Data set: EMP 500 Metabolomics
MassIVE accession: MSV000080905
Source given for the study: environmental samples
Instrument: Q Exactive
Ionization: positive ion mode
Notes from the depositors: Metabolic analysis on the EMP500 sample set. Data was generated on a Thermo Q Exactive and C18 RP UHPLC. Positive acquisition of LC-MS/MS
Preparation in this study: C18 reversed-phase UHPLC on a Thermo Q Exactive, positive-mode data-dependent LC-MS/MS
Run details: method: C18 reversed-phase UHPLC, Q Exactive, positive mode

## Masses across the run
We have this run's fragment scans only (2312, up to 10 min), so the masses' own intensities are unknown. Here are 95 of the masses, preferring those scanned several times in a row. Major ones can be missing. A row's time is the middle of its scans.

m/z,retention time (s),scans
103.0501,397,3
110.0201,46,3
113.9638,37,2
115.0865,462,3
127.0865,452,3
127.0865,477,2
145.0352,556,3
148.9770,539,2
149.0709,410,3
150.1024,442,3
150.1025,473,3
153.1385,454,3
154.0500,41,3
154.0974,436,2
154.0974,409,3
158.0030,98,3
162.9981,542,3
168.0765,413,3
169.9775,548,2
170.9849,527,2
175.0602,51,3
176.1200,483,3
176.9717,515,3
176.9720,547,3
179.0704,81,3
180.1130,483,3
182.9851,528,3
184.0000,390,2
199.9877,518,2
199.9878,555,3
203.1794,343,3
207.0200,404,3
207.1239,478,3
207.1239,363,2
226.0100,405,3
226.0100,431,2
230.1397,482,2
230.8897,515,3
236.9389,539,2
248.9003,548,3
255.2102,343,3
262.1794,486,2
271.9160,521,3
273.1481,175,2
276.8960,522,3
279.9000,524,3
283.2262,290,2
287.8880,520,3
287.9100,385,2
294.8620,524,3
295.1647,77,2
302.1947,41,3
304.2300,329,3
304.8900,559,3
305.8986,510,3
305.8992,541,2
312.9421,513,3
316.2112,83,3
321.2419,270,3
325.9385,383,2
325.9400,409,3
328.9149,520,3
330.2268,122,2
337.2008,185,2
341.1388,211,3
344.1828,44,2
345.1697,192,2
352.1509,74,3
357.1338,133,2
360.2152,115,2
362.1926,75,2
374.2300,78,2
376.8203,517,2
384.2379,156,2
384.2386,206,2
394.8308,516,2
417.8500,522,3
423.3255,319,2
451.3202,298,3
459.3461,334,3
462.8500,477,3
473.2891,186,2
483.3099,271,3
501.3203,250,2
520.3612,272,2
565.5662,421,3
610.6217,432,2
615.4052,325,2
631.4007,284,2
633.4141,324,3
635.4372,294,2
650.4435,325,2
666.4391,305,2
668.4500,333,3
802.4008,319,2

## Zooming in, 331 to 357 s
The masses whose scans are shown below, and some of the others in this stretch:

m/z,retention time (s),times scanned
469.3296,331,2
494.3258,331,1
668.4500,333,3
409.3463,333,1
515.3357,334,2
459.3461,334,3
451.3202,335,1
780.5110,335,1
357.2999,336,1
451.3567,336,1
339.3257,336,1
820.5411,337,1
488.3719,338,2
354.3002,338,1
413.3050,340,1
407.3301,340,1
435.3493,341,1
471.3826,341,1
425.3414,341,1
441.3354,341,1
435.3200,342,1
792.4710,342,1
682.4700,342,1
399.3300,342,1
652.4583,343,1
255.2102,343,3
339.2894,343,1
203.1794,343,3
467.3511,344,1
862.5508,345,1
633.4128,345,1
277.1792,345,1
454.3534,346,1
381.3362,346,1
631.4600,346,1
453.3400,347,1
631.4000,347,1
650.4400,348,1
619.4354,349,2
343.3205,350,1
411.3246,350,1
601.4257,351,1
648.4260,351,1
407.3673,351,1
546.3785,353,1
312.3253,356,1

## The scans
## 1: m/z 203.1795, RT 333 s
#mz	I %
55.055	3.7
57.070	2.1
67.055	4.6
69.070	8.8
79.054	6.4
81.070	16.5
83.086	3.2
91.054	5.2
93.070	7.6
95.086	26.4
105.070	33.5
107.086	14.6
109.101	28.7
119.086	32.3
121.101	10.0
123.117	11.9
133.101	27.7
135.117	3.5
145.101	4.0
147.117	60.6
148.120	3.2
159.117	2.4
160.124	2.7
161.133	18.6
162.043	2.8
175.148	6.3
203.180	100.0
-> The ion is C15H23+.
Annotated peaks:
m/z 55.055 C4H7+ (loss of C11H16)
m/z 67.055 C5H7+ (loss of C10H16)
m/z 69.070 C5H9+ (loss of C10H14)
m/z 79.054 C6H7+ (loss of C9H16)
m/z 81.070 C6H9+ (loss of C9H14)
m/z 83.086 C6H11+ (loss of C9H12)
m/z 91.054 C7H7+ (loss of C8H16)
m/z 93.070 C7H9+ (loss of C8H14)
m/z 95.086 C7H11+ (loss of C8H12)
m/z 105.070 C8H9+ (loss of C7H14)
m/z 107.086 C8H11+ (loss of C7H12)
m/z 109.101 C8H13+ (loss of C7H10)
m/z 119.086 C9H11+ (loss of C6H12)
m/z 123.117 C9H15+ (loss of C6H8)
m/z 135.117 C10H15+ (loss of C5H8)
m/z 161.133 C12H17+ (loss of C3H6)
m/z 175.148 C13H19+ (loss of C2H4)
m/z 203.180 C15H23+ precursor

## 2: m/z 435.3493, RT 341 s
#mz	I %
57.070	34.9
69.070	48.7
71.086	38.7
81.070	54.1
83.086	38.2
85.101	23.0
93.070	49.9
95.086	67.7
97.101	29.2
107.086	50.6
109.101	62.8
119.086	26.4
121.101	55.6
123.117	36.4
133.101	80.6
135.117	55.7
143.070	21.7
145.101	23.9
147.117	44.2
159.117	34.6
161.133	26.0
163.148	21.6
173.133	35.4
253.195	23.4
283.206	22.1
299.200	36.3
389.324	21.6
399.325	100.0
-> The ion is C27H47O4+. Class: Steroids and steroid derivatives.
Annotated peaks:
m/z 57.070 C4H9+
m/z 69.070 C5H9+
m/z 71.086 C5H11+
m/z 81.070 C6H9+
m/z 83.086 C6H11+
m/z 85.101 C6H13+
m/z 93.070 C7H9+
m/z 95.086 C7H11+
m/z 97.101 C7H13+
m/z 107.086 C8H11+
m/z 109.101 C8H13+
m/z 119.086 C9H11+
m/z 123.117 C9H15+
m/z 135.117 C10H15+
m/z 143.070 C7H11O3+
m/z 161.133 C12H17+
m/z 163.148 C12H19+
m/z 173.133 C13H17+
m/z 399.325 C27H43O2+ (loss of 2 H2O)

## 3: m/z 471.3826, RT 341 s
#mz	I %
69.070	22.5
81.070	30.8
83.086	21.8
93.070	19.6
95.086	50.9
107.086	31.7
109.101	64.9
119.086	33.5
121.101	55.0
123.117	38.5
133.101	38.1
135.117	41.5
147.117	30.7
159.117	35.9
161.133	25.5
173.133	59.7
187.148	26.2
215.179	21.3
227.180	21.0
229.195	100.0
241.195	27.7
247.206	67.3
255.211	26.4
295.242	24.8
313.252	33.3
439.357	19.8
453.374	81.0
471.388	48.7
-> Likely formula C31H50O3 ([M+H]+, ion C31H51O3+).
Structure candidates for C31H50O3 [M+H]+, most likely first:
Eburicoic acid, C=C(CCC(C(=O)O)C1CCC2(C)C3=C(CCC12C)C1(C)CCC(O)C(C)(C)C1CC3)C(C)C (0.31)
COC(=O)C(CCC=C(C)C)C1CCC2(C)C3=C(CCC12C)C1(C)CCC(O)C(C)(C)C1CC3 (0.15)
C=C(CCC(OC=O)C1CCC2(C)C3=C(CCC12C)C1(C)CCC(O)C(C)(C)C1CC3)C(C)C (0.05)
none of these (0.49)
Annotated peaks:
m/z 69.070 C5H9+
m/z 81.070 C6H9+
m/z 83.086 C6H11+
m/z 93.070 C7H9+
m/z 95.086 C7H11+
m/z 107.086 C8H11+
m/z 109.101 C8H13+
m/z 119.086 C9H11+
m/z 123.117 C9H15+
m/z 135.117 C10H15+
m/z 161.133 C12H17+
m/z 173.133 C13H17+
m/z 187.148 C14H19+
m/z 215.179 C16H23+
m/z 227.180 C17H23+
m/z 229.195 C17H25+
m/z 241.195 C18H25+
m/z 247.206 C17H27O+
m/z 255.211 C19H27+
m/z 295.242 C22H31+ (loss of C9H20O3)
m/z 313.252 C22H33O+ (loss of C9H18O2)
m/z 439.357 C30H47O2+ (loss of CH4O)
m/z 453.374 C31H49O2+ (loss of H2O)
m/z 471.388 C31H51O3+ precursor

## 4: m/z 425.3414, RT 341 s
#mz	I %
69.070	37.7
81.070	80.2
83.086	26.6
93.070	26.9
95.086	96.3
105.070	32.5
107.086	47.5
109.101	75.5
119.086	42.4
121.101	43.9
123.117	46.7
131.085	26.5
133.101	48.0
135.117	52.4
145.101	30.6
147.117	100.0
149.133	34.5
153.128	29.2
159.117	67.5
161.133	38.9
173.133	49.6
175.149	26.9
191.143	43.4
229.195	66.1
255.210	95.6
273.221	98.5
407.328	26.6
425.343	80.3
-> The ion is C29H45O2+.
Annotated peaks:
m/z 69.070 C5H9+
m/z 81.070 C6H9+
m/z 83.086 C6H11+
m/z 93.070 C7H9+
m/z 95.086 C7H11+
m/z 105.070 C8H9+
m/z 107.086 C8H11+
m/z 109.101 C8H13+
m/z 119.086 C9H11+
m/z 123.117 C9H15+
m/z 135.117 C10H15+
m/z 149.133 C11H17+
m/z 153.128 C10H17O+
m/z 161.133 C12H17+
m/z 173.133 C13H17+
m/z 175.149 C13H19+
m/z 191.143 C13H19O+
m/z 229.195 C17H25+ (loss of C12H20O2)
m/z 255.210 C19H27+ (loss of C10H18O2)
m/z 273.221 C19H29O+ (loss of C10H16O)
m/z 425.343 C29H45O2+ precursor

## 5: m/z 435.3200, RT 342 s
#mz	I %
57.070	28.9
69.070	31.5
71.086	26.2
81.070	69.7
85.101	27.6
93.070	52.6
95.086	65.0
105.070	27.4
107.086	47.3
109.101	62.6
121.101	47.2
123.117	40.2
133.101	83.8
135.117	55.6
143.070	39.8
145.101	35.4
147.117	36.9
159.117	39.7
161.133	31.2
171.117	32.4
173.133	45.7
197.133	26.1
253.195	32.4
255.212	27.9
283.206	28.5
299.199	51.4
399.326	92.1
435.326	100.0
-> Fragments with one fitting formula: 173.133 C13H17+, 171.117 C13H15+, 161.133 C12H17+, 143.070 C7H11O3+, 135.117 C10H15+, 123.117 C9H15+, 109.101 C8H13+, 107.086 C8H11+, 105.070 C8H9+, 95.086 C7H11+, 93.070 C7H9+, 85.101 C6H13+, 81.070 C6H9+, 71.086 C5H11+, 69.070 C5H9+, 57.070 C4H9+.

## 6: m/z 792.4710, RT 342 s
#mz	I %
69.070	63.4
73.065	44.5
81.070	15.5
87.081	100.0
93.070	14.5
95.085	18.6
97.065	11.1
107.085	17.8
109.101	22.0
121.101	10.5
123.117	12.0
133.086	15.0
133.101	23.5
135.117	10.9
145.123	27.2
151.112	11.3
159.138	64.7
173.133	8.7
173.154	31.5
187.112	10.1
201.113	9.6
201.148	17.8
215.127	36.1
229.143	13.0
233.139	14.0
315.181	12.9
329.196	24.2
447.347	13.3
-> Fragments with one fitting formula: 173.133 C13H17+, 159.138 C9H19O2+, 151.112 C10H15O+, 145.123 C8H17O2+, 135.117 C10H15+, 123.117 C9H15+, 109.101 C8H13+, 107.085 C8H11+, 95.085 C7H11+, 93.070 C7H9+, 87.081 C5H11O+, 81.070 C6H9+, 73.065 C4H9O+, 69.070 C5H9+.

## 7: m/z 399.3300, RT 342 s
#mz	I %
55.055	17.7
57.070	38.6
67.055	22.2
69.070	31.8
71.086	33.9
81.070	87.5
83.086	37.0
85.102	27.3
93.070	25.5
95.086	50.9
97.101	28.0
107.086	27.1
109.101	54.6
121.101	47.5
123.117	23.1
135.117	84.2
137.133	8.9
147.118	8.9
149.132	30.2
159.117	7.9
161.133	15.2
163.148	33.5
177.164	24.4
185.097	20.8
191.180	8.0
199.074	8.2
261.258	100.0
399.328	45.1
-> Fragments with one fitting formula: 163.148 C12H19+, 161.133 C12H17+, 149.132 C11H17+, 137.133 C10H17+, 135.117 C10H15+, 123.117 C9H15+, 109.101 C8H13+, 107.086 C8H11+, 97.101 C7H13+, 95.086 C7H11+, 93.070 C7H9+, 85.102 C6H13+, 83.086 C6H11+, 81.070 C6H9+, 71.086 C5H11+, 69.070 C5H9+, 67.055 C5H7+, 57.070 C4H9+, 55.055 C4H7+. Formula candidates: C24H47O2S+, score 0.08.

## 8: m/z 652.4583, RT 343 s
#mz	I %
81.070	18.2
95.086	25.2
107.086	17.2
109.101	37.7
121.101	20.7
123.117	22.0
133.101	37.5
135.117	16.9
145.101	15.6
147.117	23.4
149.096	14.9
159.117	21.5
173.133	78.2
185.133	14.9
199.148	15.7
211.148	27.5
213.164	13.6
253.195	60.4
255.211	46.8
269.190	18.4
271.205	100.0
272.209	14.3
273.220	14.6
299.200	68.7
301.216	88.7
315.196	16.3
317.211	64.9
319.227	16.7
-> Likely formula C40H58O6 ([M+NH4]+, ion C40H62NO6+).
Annotated peaks:
m/z 81.070 C6H9+
m/z 95.086 C7H11+
m/z 107.086 C8H11+
m/z 109.101 C8H13+
m/z 123.117 C9H15+
m/z 135.117 C10H15+
m/z 149.096 C10H13O+
m/z 173.133 C13H17+
m/z 185.133 C14H17+
m/z 199.148 C15H19+
m/z 211.148 C16H19+
m/z 213.164 C16H21+
m/z 253.195 C19H25+
m/z 255.211 C19H27+
m/z 269.190 C19H25O+
m/z 271.205 C19H27O+
m/z 273.220 C19H29O+
m/z 299.200 C20H27O2+
m/z 301.216 C20H29O2+
m/z 315.196 C20H27O3+
m/z 317.211 C20H29O3+
m/z 319.227 C20H31O3+

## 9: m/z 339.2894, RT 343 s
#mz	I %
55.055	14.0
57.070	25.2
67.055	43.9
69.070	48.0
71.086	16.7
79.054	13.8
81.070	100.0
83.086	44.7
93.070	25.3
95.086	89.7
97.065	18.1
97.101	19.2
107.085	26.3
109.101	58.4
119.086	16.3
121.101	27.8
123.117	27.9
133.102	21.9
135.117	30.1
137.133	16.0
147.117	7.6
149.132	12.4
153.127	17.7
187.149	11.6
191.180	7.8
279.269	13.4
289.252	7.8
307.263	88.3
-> The ion is C21H39O3+.
Annotated peaks:
m/z 55.055 C4H7+
m/z 57.070 C4H9+
m/z 67.055 C5H7+
m/z 69.070 C5H9+
m/z 71.086 C5H11+
m/z 79.054 C6H7+
m/z 81.070 C6H9+
m/z 83.086 C6H11+
m/z 93.070 C7H9+
m/z 95.086 C7H11+
m/z 97.065 C6H9O+
m/z 97.101 C7H13+
m/z 107.085 C8H11+
m/z 109.101 C8H13+
m/z 119.086 C9H11+
m/z 123.117 C9H15+
m/z 135.117 C10H15+
m/z 137.133 C10H17+
m/z 149.132 C11H17+ (loss of C10H22O3)
m/z 153.127 C10H17O+ (loss of C11H22O2)
m/z 191.180 C14H23+ (loss of C7H16O3)
m/z 279.269 C19H35O+ (loss of C2H4O2)
m/z 289.252 C20H33O+
m/z 307.263 C20H35O2+ (loss of CH4O)

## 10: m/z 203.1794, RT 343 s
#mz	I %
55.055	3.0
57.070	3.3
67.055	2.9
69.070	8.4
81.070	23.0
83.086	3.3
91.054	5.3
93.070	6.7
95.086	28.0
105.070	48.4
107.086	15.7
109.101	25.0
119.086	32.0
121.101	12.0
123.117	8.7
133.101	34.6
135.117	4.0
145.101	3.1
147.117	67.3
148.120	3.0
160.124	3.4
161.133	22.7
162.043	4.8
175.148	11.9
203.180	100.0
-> The ion is C15H23+.
Annotated peaks:
m/z 55.055 C4H7+ (loss of C11H16)
m/z 57.070 C4H9+ (loss of C11H14)
m/z 67.055 C5H7+ (loss of C10H16)
m/z 69.070 C5H9+ (loss of C10H14)
m/z 81.070 C6H9+ (loss of C9H14)
m/z 83.086 C6H11+ (loss of C9H12)
m/z 91.054 C7H7+ (loss of C8H16)
m/z 93.070 C7H9+ (loss of C8H14)
m/z 95.086 C7H11+ (loss of C8H12)
m/z 105.070 C8H9+ (loss of C7H14)
m/z 107.086 C8H11+ (loss of C7H12)
m/z 109.101 C8H13+ (loss of C7H10)
m/z 119.086 C9H11+ (loss of C6H12)
m/z 123.117 C9H15+ (loss of C6H8)
m/z 135.117 C10H15+ (loss of C5H8)
m/z 161.133 C12H17+ (loss of C3H6)
m/z 175.148 C13H19+ (loss of C2H4)
m/z 203.180 C15H23+ precursor

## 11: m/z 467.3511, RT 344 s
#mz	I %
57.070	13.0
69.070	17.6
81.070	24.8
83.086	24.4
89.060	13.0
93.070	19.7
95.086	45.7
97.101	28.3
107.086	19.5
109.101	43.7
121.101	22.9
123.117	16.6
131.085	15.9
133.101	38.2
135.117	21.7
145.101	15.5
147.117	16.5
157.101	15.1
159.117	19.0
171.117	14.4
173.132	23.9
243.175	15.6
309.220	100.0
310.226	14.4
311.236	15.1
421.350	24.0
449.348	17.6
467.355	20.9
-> Tentative composition C31H47O3+.
Annotated peaks:
m/z 57.070 C4H9+
m/z 69.070 C5H9+
m/z 81.070 C6H9+
m/z 83.086 C6H11+
m/z 93.070 C7H9+
m/z 95.086 C7H11+
m/z 97.101 C7H13+
m/z 107.086 C8H11+
m/z 109.101 C8H13+
m/z 123.117 C9H15+
m/z 135.117 C10H15+
m/z 157.101 C12H13+
m/z 171.117 C13H15+
m/z 173.132 C13H17+
m/z 243.175 C17H23O+
m/z 309.220 C22H29O+ (loss of C9H18O2)
m/z 311.236 C22H31O+ (loss of C9H16O2)
m/z 467.355 C31H47O3+ precursor

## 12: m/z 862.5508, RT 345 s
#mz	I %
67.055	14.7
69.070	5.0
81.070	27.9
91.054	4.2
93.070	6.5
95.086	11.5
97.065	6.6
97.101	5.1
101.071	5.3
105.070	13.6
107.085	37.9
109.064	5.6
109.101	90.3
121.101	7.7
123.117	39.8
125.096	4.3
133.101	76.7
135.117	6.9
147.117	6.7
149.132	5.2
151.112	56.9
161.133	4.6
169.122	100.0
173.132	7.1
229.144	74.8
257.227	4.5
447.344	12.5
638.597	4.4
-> Fragments with one fitting formula: 173.132 C13H17+, 151.112 C10H15O+, 149.132 C11H17+, 135.117 C10H15+, 123.117 C9H15+, 109.101 C8H13+, 107.085 C8H11+, 105.070 C8H9+, 101.071 C4H9N2O+, 97.101 C7H13+, 97.065 C6H9O+, 95.086 C7H11+, 93.070 C7H9+, 81.070 C6H9+, 67.055 C5H7+.

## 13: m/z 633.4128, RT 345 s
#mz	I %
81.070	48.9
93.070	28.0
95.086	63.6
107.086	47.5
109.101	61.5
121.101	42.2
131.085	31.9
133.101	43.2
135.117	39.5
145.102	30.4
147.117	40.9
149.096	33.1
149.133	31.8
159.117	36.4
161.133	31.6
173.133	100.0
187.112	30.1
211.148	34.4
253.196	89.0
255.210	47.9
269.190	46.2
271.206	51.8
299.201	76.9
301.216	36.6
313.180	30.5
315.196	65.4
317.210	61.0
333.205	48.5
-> Tentative composition C40H57O6+.
Annotated peaks:
m/z 81.070 C6H9+
m/z 93.070 C7H9+
m/z 95.086 C7H11+
m/z 107.086 C8H11+
m/z 109.101 C8H13+
m/z 135.117 C10H15+
m/z 149.096 C10H13O+
m/z 149.133 C11H17+
m/z 161.133 C12H17+
m/z 173.133 C13H17+
m/z 187.112 C13H15O+
m/z 211.148 C16H19+
m/z 253.196 C19H25+
m/z 255.210 C19H27+
m/z 269.190 C19H25O+
m/z 271.206 C19H27O+
m/z 299.201 C20H27O2+
m/z 301.216 C20H29O2+
m/z 313.180 C20H25O3+
m/z 315.196 C20H27O3+
m/z 317.210 C20H29O3+
m/z 333.205 C20H29O4+

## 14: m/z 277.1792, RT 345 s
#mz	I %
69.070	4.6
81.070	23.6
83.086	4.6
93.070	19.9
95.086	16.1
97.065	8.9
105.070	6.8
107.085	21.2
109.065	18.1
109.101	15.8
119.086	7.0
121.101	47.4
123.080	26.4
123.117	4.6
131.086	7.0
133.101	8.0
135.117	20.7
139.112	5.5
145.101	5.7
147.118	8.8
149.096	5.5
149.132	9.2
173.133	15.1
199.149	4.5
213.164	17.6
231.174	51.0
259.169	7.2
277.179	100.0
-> The ion is C17H25O3+.
Structure candidates for C17H24O3 [M+H]+, most likely first:
13-Keto-8(14)-Podocarpen-18-oic acid, CC1(C(=O)O)CCCC2(C)C3CCC(=O)C=C3CCC12 (0.25)
none of these (0.75)
Annotated peaks:
m/z 69.070 C5H9+
m/z 81.070 C6H9+ (loss of C11H16O3)
m/z 83.086 C6H11+ (loss of C11H14O3)
m/z 93.070 C7H9+ (loss of C10H16O3)
m/z 95.086 C7H11+ (loss of C10H14O3)
m/z 97.065 C6H9O+ (loss of C11H16O2)
m/z 105.070 C8H9+ (loss of C9H16O3)
m/z 107.085 C8H11+ (loss of C9H14O3)
m/z 109.065 C7H9O+ (loss of C10H16O2)
m/z 109.101 C8H13+ (loss of C9H12O3)
m/z 119.086 C9H11+ (loss of C8H14O3)
m/z 123.080 C8H11O+ (loss of C9H14O2)
m/z 123.117 C9H15+ (loss of C8H10O3)
m/z 135.117 C10H15+ (loss of C7H10O3)
m/z 139.112 C9H15O+ (loss of C8H10O2)
m/z 149.096 C10H13O+ (loss of C7H12O2)
m/z 149.132 C11H17+ (loss of C6H8O3)
m/z 173.133 C13H17+ (loss of C4H8O3)
m/z 199.149 C15H19+ (loss of C2H6O3)
m/z 213.164 C16H21+ (loss of CH2O2 + H2O)
m/z 231.174 C16H23O+ (loss of CH2O2)
m/z 259.169 C17H23O2+ (loss of H2O)
m/z 277.179 C17H25O3+ precursor

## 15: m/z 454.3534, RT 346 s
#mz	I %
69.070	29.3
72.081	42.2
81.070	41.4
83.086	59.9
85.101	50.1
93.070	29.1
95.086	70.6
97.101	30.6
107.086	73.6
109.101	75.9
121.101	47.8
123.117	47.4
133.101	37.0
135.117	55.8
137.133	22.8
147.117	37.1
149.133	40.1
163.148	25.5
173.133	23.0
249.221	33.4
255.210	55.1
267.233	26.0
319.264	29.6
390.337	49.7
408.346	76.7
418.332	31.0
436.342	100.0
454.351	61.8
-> Tentative composition C26H48NO5+.
Annotated peaks:
m/z 69.070 C5H9+
m/z 81.070 C6H9+
m/z 83.086 C6H11+
m/z 85.101 C6H13+
m/z 93.070 C7H9+
m/z 95.086 C7H11+
m/z 97.101 C7H13+
m/z 107.086 C8H11+
m/z 109.101 C8H13+
m/z 123.117 C9H15+
m/z 135.117 C10H15+
m/z 137.133 C10H17+
m/z 149.133 C11H17+
m/z 163.148 C12H19+
m/z 173.133 C13H17+
m/z 249.221 C17H29O+
m/z 267.233 C17H31O2+ (loss of C9H17NO3)
m/z 319.264 C21H35O2+ (loss of C5H13NO3)
m/z 390.337 C25H44NO2+ (loss of CH2O2 + H2O)
m/z 408.346 C25H46NO3+ (loss of CH2O2)
m/z 418.332 C26H44NO3+ (loss of 2 H2O)
m/z 436.342 C26H46NO4+ (loss of H2O)
m/z 454.351 C26H48NO5+ precursor

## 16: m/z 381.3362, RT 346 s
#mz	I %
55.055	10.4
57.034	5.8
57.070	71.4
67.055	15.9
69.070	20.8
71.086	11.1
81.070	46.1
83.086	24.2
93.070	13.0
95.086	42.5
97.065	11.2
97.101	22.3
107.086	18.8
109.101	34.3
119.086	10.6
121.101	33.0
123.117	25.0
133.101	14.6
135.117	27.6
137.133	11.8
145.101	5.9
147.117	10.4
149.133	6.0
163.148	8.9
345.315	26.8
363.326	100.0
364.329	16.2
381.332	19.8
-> The ion is C24H45O3+.
Annotated peaks:
m/z 55.055 C4H7+
m/z 57.034 C3H5O+
m/z 57.070 C4H9+
m/z 67.055 C5H7+
m/z 69.070 C5H9+
m/z 71.086 C5H11+
m/z 81.070 C6H9+
m/z 83.086 C6H11+
m/z 93.070 C7H9+
m/z 95.086 C7H11+
m/z 97.065 C6H9O+
m/z 97.101 C7H13+
m/z 107.086 C8H11+
m/z 109.101 C8H13+
m/z 119.086 C9H11+
m/z 123.117 C9H15+
m/z 135.117 C10H15+
m/z 137.133 C10H17+
m/z 149.133 C11H17+
m/z 163.148 C12H19+
m/z 345.315 C24H41O+ (loss of 2 H2O)
m/z 363.326 C24H43O2+ (loss of H2O)

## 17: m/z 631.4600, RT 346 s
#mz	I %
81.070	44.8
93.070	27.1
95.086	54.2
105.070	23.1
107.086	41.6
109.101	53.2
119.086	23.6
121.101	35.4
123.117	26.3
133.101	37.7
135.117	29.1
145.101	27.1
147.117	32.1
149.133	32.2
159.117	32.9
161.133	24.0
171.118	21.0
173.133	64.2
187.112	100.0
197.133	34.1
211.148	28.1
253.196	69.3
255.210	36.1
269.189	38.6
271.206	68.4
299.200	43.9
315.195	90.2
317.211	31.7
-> Likely formula C38H62O7 ([M+H]+, ion C38H63O7+). A better scan would help confirm this.
Annotated peaks:
m/z 81.070 C6H9+
m/z 93.070 C7H9+
m/z 95.086 C7H11+
m/z 105.070 C8H9+
m/z 107.086 C8H11+
m/z 109.101 C8H13+
m/z 119.086 C9H11+
m/z 123.117 C9H15+
m/z 135.117 C10H15+
m/z 149.133 C11H17+
m/z 161.133 C12H17+
m/z 171.118 C13H15+
m/z 173.133 C13H17+
m/z 187.112 C13H15O+
m/z 197.133 C15H17+
m/z 211.148 C16H19+
m/z 253.196 C19H25+
m/z 255.210 C19H27+
m/z 269.189 C19H25O+
m/z 271.206 C19H27O+
m/z 299.200 C20H27O2+
m/z 315.195 C20H27O3+
m/z 317.211 C20H29O3+

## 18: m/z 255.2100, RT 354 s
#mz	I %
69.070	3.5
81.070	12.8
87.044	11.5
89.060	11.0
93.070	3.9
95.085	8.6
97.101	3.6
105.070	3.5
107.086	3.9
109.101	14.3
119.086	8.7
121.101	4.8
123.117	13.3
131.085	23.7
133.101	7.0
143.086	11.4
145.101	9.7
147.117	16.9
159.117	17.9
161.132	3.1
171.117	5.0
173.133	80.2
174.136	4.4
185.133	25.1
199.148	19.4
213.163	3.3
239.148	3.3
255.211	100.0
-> The ion is C19H27+. May be an in-source fragment.
Annotated peaks:
m/z 69.070 C5H9+ (loss of C14H18)
m/z 81.070 C6H9+ (loss of C13H18)
m/z 93.070 C7H9+ (loss of C12H18)
m/z 95.085 C7H11+ (loss of C12H16)
m/z 97.101 C7H13+ (loss of C12H14)
m/z 105.070 C8H9+ (loss of C11H18)
m/z 107.086 C8H11+ (loss of C11H16)
m/z 109.101 C8H13+ (loss of C11H14)
m/z 119.086 C9H11+ (loss of C10H16)
m/z 123.117 C9H15+ (loss of C10H12)
m/z 143.086 C11H11+ (loss of C8H16)
m/z 171.117 C13H15+ (loss of C6H12)
m/z 173.133 C13H17+ (loss of C6H10)
m/z 185.133 C14H17+ (loss of C5H10)
m/z 199.148 C15H19+ (loss of C4H8)
m/z 213.163 C16H21+ (loss of C3H6)
m/z 255.211 C19H27+ precursor

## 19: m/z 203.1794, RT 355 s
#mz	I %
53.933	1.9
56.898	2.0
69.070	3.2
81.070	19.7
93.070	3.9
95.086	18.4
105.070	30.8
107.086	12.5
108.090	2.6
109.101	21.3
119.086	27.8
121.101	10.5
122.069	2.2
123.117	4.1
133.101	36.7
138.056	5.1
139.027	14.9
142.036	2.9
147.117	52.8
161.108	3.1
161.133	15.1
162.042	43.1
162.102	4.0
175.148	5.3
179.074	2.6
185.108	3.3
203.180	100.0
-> The ion is C15H23+.
Annotated peaks:
m/z 69.070 C5H9+ (loss of C10H14)
m/z 81.070 C6H9+ (loss of C9H14)
m/z 93.070 C7H9+ (loss of C8H14)
m/z 95.086 C7H11+ (loss of C8H12)
m/z 105.070 C8H9+ (loss of C7H14)
m/z 107.086 C8H11+ (loss of C7H12)
m/z 109.101 C8H13+ (loss of C7H10)
m/z 119.086 C9H11+ (loss of C6H12)
m/z 123.117 C9H15+ (loss of C6H8)
m/z 161.133 C12H17+ (loss of C3H6)
m/z 175.148 C13H19+ (loss of C2H4)
m/z 203.180 C15H23+ precursor

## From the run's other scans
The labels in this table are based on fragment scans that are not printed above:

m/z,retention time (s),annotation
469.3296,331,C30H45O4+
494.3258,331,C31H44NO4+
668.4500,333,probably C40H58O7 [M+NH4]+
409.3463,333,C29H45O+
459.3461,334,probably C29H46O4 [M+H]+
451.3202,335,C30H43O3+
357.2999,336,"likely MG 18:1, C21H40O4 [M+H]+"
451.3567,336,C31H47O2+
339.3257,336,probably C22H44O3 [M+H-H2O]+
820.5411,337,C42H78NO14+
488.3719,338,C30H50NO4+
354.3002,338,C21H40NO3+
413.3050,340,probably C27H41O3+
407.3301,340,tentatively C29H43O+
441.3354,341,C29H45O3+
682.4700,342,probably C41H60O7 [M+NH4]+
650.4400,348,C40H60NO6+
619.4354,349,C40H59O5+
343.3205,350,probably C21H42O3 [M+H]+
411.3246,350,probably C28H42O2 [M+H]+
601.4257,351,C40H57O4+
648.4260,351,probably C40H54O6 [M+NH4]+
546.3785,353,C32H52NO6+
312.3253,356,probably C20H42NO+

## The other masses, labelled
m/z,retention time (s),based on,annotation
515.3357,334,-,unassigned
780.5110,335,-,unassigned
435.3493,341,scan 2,C27H47O4+
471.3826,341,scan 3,probably C31H50O3 [M+H]+
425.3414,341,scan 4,C29H45O2+
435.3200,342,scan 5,unassigned
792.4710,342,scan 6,unassigned
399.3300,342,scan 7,unassigned
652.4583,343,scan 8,probably C40H58O6 [M+NH4]+
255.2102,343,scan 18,C19H27+
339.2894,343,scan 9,C21H39O3+
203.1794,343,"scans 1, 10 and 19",C15H23+
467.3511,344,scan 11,tentatively C31H47O3+
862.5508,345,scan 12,unassigned
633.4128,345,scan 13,tentatively C40H57O6+
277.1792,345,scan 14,C17H25O3+
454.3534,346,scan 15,tentatively C26H48NO5+
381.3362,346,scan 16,C24H45O3+
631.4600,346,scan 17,probably C38H62O7 [M+H]+
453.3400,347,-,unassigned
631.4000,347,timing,probably [M+H]+ of the molecule that gives 648.4260 (C40H54O6)
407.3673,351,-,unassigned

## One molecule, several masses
- At 351 s, 2 masses probably come from one molecule, C40H54O6: 648.4260 [M+NH4]+ and 631.4000 [M+H]+.